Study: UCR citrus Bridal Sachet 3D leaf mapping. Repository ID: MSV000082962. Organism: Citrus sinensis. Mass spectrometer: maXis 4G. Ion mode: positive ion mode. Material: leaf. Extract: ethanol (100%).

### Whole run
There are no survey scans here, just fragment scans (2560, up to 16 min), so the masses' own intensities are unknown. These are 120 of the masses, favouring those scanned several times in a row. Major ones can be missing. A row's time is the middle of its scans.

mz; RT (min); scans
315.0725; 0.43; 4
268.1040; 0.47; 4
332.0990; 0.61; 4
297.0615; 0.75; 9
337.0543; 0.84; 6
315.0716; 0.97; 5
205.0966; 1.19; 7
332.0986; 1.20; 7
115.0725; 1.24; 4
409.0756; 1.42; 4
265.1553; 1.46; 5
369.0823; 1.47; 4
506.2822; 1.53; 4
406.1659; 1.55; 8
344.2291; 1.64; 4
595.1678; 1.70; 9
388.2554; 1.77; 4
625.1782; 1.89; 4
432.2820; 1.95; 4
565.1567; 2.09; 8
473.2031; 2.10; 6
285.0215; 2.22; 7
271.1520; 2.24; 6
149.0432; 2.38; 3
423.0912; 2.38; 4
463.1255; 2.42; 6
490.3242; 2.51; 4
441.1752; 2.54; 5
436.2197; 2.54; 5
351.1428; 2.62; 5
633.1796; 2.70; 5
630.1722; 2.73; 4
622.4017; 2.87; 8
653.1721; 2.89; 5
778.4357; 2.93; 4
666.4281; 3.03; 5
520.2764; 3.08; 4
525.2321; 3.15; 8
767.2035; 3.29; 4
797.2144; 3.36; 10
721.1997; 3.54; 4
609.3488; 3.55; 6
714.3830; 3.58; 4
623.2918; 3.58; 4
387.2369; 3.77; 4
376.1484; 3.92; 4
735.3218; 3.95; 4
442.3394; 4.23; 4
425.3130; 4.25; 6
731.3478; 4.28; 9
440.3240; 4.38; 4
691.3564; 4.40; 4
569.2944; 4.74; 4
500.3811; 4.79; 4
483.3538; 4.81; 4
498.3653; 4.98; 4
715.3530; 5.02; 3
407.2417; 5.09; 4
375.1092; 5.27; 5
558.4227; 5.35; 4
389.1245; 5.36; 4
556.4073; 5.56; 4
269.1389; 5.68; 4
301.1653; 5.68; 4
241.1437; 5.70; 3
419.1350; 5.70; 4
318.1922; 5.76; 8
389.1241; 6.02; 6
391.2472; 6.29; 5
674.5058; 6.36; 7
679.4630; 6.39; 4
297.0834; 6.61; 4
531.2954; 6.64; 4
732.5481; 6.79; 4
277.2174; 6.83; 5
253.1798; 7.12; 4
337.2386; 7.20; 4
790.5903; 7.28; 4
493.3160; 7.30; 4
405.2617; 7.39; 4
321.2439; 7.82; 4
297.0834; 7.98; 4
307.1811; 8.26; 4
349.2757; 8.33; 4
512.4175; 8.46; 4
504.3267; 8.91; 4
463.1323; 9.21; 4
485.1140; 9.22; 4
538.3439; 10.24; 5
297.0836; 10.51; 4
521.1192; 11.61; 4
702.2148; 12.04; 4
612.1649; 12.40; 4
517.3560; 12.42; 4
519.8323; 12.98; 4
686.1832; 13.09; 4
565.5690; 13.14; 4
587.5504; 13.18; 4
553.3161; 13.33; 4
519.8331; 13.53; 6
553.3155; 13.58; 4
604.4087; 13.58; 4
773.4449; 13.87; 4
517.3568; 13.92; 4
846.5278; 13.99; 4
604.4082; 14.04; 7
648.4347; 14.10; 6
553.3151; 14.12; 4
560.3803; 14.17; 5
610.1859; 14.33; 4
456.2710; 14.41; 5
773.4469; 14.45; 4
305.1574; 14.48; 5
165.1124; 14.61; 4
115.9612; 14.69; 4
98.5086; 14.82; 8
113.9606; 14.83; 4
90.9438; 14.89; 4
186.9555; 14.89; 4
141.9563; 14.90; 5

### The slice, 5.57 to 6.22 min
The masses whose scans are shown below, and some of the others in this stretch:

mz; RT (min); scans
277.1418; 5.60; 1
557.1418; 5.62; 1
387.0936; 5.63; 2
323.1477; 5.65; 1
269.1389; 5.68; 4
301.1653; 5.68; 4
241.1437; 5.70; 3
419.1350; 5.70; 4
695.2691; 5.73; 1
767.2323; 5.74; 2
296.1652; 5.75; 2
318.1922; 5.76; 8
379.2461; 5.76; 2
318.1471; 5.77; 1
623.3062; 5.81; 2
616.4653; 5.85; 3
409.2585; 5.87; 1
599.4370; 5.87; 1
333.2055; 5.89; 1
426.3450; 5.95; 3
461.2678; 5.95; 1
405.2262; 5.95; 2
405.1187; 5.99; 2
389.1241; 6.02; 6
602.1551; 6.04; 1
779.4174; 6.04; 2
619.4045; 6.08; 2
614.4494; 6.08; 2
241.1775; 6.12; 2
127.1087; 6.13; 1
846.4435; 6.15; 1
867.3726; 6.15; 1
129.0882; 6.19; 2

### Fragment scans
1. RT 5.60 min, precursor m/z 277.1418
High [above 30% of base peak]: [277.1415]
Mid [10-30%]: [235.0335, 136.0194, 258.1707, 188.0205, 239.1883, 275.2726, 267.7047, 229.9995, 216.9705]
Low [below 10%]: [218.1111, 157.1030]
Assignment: Best ion formula, uncertain: C14H22NaO4+. This ion alone may not settle the call. Much of the strong signal is not assigned to this ion.

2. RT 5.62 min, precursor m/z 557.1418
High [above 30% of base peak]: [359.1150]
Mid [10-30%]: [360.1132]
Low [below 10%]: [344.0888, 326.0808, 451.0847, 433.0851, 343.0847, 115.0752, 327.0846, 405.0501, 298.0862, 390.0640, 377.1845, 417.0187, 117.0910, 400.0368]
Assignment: Best ion formula, uncertain: C26H30KO11+. This scan alone may not settle the call.
Peak formulas, by exact mass: 115.0752: C6H11O2+; 343.0847: C24H16K+; 359.1150: C25H20K+; 417.0187: C17H14KO10+ (loss of C9H16O); 433.0851: C19H22KO9+ (loss of C7H8O2)

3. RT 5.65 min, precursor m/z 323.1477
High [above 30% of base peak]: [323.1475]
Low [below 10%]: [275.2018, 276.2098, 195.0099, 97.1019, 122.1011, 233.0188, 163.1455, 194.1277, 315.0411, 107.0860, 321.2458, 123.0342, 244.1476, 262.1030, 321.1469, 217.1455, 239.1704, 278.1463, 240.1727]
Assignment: Composition C15H24NaO6+; not identified further. This ion alone may not settle the call.

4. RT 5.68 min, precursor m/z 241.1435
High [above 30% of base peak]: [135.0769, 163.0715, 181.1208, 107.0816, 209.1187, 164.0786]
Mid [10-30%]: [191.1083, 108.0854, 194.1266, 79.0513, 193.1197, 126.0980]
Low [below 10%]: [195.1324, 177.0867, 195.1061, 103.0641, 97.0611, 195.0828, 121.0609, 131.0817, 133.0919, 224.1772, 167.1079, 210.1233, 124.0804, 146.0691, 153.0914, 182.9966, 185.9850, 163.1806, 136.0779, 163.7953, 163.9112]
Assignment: Composition C13H21O4+; not identified further. This scan alone may not settle the call. Much of the strong signal is not assigned to this ion.

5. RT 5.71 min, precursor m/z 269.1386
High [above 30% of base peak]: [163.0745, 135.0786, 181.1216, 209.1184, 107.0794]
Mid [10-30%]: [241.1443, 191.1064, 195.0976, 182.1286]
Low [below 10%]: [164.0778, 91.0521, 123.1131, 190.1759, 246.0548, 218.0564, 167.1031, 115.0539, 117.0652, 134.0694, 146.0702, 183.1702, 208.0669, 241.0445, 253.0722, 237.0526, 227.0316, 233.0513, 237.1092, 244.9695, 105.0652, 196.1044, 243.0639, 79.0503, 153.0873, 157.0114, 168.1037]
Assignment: Ion C14H21O5+, likely [M+H]+ of C14H20O5; structure open. This scan alone may not settle the call.
Peak formulas, by exact mass: 115.0539: C9H7+; 135.0786: C9H11O+ (loss of C5H10O4); 157.0114: C6H5O5+ (loss of C8H16); 163.0745: C10H11O2+ (loss of C4H10O3); 181.1216: C11H17O2+ (loss of C3H4O3); 191.1064: C12H15O2+ (loss of C2H6O3); 209.1184: C12H17O3+ (loss of C2H4O2); 237.1092: C13H17O4+ (loss of CH4O); 241.1443: C13H21O4+ (loss of CO)

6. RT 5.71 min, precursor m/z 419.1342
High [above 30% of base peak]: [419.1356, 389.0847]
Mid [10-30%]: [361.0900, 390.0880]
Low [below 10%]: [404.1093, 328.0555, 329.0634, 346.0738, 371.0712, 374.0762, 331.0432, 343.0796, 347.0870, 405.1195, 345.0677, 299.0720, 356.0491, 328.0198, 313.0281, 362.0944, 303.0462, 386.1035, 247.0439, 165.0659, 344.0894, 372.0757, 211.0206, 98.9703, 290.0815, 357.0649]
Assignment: [M+H]+ of C21H22O9; a weak lead is 7-Hydroxy-3,3',4',5,6,8-hexamethoxyflavone, COc1ccc(-c2oc3c(OC)c(O)c(OC)c(OC)c3c(=O)c2OC)cc1OC or something close to it. Class: Flavonoids.
Peak formulas, by exact mass: 299.0720: C20H11O3+; 329.0634: C17H13O7+ (loss of C4H10O2); 331.0432: C16H11O8+ (loss of C5H12O); 343.0796: C18H15O7+ (loss of C3H8O2); 347.0870: C21H15O5+; 361.0900: C18H17O8+ (loss of C3H6O); 371.0712: C19H15O8+; 389.0847: C19H17O9+ (loss of C2H6); 405.1195: C20H21O9+ (loss of CH2); 419.1356: C21H23O9+ (precursor)

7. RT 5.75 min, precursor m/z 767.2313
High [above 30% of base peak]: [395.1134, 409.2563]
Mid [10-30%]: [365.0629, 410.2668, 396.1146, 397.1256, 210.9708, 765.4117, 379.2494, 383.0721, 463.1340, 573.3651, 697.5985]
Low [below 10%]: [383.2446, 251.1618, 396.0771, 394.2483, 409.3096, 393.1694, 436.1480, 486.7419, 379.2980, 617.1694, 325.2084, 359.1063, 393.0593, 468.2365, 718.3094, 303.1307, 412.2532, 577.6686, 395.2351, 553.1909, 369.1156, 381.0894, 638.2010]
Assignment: Best ion formula, uncertain: C40H40NaO14+. This scan alone may not settle the call.

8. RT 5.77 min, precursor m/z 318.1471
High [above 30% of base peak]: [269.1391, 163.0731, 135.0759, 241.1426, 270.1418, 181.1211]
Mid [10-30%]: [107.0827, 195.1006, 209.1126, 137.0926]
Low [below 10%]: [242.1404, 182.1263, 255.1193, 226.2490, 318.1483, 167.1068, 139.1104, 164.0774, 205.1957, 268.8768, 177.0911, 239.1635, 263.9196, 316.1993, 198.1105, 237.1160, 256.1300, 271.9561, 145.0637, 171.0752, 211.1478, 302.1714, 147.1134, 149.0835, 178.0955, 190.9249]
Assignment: Ion C19H21NNaO2+, likely [M+Na]+ of C19H21NO2; structure open. This ion alone may not settle the call.
Peak formulas, by exact mass: 137.0926: C7H14NaO+ (loss of C12H7NO); 145.0637: C10H9O+ (loss of C9H12NNaO); 163.0731: C8H12NaO2+ (loss of C11H9N); 167.1068: C10H15O2+ (loss of C9H6NNa); 177.0911: C11H13O2+ (loss of C8H8NNa); 181.1211: C11H17O2+ (loss of C8H4NNa); 211.1478: C16H19+ (loss of C3H2NNaO2); 318.1483: C19H21NNaO2+ (precursor)

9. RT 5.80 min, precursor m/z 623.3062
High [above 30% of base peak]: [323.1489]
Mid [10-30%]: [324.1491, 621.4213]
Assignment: Best ion formula, uncertain: C30H48NaO12+.
Peak formulas, by exact mass: 323.1489: C17H23O6+

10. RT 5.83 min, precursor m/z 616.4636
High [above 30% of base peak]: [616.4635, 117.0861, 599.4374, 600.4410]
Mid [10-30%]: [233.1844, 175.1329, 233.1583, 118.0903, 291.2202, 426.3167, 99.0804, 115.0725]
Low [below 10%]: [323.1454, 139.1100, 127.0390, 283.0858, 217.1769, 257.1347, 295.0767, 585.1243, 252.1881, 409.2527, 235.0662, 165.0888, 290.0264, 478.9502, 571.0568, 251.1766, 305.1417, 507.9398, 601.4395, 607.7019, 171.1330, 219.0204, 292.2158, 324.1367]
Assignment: Best ion formula, uncertain: C30H66NO11+. This scan alone may not settle the call.

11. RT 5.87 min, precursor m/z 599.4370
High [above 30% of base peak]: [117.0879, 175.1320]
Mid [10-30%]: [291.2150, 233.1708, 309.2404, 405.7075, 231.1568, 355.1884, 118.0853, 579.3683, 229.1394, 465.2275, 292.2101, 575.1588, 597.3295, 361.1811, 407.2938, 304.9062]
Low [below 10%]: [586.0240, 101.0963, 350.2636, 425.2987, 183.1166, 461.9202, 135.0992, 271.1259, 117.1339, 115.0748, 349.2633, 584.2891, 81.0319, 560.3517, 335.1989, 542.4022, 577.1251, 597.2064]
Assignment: Composition C30H63O11+; not identified further. Much of the strong signal is not assigned to this ion.

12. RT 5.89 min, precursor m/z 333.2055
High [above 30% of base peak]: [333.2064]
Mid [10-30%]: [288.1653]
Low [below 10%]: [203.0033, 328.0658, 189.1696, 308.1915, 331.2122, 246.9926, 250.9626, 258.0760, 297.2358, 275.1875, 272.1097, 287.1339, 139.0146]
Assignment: Best ion formula, uncertain: C20H29O4+. This scan alone may not settle the call.

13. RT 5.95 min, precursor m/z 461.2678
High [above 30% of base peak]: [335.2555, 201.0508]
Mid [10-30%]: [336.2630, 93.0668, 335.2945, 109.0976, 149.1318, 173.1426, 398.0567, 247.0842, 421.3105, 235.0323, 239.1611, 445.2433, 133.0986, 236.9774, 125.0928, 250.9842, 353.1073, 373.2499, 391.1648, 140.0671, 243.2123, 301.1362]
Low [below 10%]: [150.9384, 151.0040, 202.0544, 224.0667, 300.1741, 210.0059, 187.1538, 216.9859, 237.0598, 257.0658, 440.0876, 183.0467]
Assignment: Best ion formula, uncertain: C23H42O7P+. This scan alone may not settle the call.
Ranked candidates for C23H41O7P [M+H]+: CCC=CCC=CCC=CCCCCCCCC(=O)OCC(O)COP(=O)(O)OCC 25%; CCCCCC=CCC=CCC=CCCCCC(=O)OCC(O)COP(=O)(O)OCC 14%; none of these 61%
Peak formulas, by exact mass: 149.1318: C11H17+; 201.0508: C5H14O6P+; 239.1611: C14H23O3+; 335.2555: C21H35O3+ (loss of C2H7O4P); 335.2945: C22H39O2+ (loss of CH3O5P); 373.2499: C20H38O4P+ (loss of C3H4O3)

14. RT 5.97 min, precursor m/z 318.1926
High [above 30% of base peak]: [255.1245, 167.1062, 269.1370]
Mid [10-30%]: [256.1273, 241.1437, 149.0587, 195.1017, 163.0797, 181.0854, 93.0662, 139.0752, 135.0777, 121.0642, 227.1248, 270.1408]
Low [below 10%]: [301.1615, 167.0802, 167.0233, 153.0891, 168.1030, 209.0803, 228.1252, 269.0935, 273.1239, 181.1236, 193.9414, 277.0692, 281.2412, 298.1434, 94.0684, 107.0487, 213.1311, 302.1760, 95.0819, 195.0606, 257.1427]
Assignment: Composition C15H28NO6+; not identified further. This scan alone may not settle the call.

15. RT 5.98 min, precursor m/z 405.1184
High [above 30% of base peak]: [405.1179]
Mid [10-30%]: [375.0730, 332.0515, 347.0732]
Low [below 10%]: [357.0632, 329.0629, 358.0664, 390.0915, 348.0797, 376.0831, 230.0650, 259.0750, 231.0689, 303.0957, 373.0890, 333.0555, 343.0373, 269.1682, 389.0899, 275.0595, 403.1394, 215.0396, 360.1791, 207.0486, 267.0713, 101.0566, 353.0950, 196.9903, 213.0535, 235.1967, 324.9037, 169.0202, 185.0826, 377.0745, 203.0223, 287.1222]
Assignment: Ion C20H21O9+, likely [M+H]+ of C20H20O9; structure open. Class: Flavonoids.
Ranked candidates for C20H20O9 [M+H]+: 5,3'-dihydroxy-3,6,7,8,4'-pentamethoxyflavone, COc1ccc(-c2oc3c(OC)c(OC)c(OC)c(O)c3c(=O)c2OC)cc1O 11%; 5,4'-Dihydroxy-3,6,7,8,3'-pentamethoxyflavone, COc1cc(-c2oc3c(OC)c(OC)c(OC)c(O)c3c(=O)c2OC)ccc1O 3%; 3,5-dihydroxy-6,7,8,3',4'-pentamethoxyflavone, COc1ccc(-c2oc3c(OC)c(OC)c(OC)c(O)c3c(=O)c2O)cc1OC 3%; none of these 83%
Peak formulas, by exact mass: 207.0486: C7H11O7+ (loss of C13H10O2); 213.0535: C13H9O3+ (loss of C7H12O6); 215.0396: C5H11O9+ (loss of C15H10); 259.0750: C18H11O2+; 267.0713: C9H15O9+ (loss of C11H6); 329.0629: C17H13O7+ (loss of C3H8O2); 347.0732: C17H15O8+ (loss of C3H6O); 373.0890: C19H17O8+ (loss of CH4O); 375.0730: C18H15O9+ (loss of C2H6); 405.1179: C20H21O9+ (precursor)

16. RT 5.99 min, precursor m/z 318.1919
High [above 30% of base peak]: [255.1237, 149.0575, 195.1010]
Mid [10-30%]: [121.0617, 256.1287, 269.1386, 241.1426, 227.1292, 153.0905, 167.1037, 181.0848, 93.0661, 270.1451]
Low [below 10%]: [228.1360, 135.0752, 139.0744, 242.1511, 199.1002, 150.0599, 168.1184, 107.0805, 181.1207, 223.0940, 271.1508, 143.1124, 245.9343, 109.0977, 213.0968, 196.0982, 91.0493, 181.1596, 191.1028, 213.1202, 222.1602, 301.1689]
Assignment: Ion C15H28NO6+, likely [M+NH4]+ of C15H24O6; structure open. This scan alone may not settle the call.
Peak formulas, by exact mass: 139.0744: C8H11O2+ (loss of C7H17NO4); 153.0905: C9H13O2+ (loss of C6H15NO4); 181.1207: C11H17O2+ (loss of C4H11NO4); 223.0940: C12H15O4+; 228.1360: C15H18NO+; 241.1426: C13H21O4+ (loss of C2H7NO2); 255.1237: C13H19O5+; 269.1386: C14H21O5+

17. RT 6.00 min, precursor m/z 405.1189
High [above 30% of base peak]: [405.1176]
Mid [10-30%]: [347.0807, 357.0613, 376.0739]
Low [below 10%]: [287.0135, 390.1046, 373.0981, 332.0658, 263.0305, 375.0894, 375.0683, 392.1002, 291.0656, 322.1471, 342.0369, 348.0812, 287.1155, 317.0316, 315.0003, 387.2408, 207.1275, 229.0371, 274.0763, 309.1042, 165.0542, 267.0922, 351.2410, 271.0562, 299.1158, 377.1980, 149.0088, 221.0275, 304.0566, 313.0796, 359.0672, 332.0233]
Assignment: Composition C20H21O9+; not identified further. This scan alone may not settle the call.

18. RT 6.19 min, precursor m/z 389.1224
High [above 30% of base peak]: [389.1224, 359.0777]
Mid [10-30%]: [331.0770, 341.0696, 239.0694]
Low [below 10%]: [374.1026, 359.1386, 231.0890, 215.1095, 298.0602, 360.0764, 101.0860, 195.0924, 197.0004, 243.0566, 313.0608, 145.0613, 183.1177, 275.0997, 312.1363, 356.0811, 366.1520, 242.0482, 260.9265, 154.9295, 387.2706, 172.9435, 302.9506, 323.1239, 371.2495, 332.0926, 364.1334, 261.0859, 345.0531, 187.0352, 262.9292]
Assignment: Best ion formula, uncertain: C20H21O8+. This scan alone may not settle the call.

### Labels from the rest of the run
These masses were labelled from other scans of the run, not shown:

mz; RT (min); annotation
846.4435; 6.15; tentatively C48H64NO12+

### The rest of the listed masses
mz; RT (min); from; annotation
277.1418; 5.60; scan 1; tentatively C14H22NaO4+ (the spectrum may be mixed)
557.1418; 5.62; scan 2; tentatively C26H30KO11+
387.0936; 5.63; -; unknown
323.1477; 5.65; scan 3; probably C15H24NaO6+
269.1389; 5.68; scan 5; probably C14H20O5 [M+H]+
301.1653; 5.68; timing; probably [M+H]+ of the molecule that gives 318.1922 (C15H24O6)
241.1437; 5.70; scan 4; probably C13H21O4+ (the spectrum may be mixed)
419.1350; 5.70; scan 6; tentatively 7-Hydroxy-3,3',4',5,6,8-hexamethoxyflavone or an isomer, C21H22O9 [M+H]+
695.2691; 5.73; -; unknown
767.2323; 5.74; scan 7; tentatively C40H40NaO14+
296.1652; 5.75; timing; probably [M+H]+ of the molecule that gives 318.1471 (C19H21NO2)
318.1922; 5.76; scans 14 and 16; probably C15H24O6 [M+NH4]+
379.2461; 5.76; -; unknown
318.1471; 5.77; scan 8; probably C19H21NO2 [M+Na]+
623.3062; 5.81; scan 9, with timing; probably [2M+Na]+ of the molecule that gives 318.1922 (C15H24O6)
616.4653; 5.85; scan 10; tentatively C30H66NO11+
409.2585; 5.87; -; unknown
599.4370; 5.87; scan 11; probably C30H63O11+ (the spectrum may be mixed)
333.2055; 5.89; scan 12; tentatively C20H29O4+
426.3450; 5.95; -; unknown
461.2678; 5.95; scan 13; tentatively C23H42O7P+
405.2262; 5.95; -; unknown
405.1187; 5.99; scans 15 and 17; probably C20H20O9 [M+H]+
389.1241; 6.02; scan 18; tentatively C20H21O8+
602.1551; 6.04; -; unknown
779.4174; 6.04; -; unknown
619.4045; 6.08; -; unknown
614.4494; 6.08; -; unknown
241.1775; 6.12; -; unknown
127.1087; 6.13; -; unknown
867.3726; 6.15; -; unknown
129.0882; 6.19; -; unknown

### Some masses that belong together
- At 5.76 min, 3 masses probably come from one molecule, C15H24O6: 318.1922 [M+NH4]+, 301.1653 [M+H]+ and 623.3062 [2M+Na]+.
- At 5.77 min, 2 masses probably come from one molecule, C19H21NO2: 318.1471 [M+Na]+ and 296.1652 [M+H]+.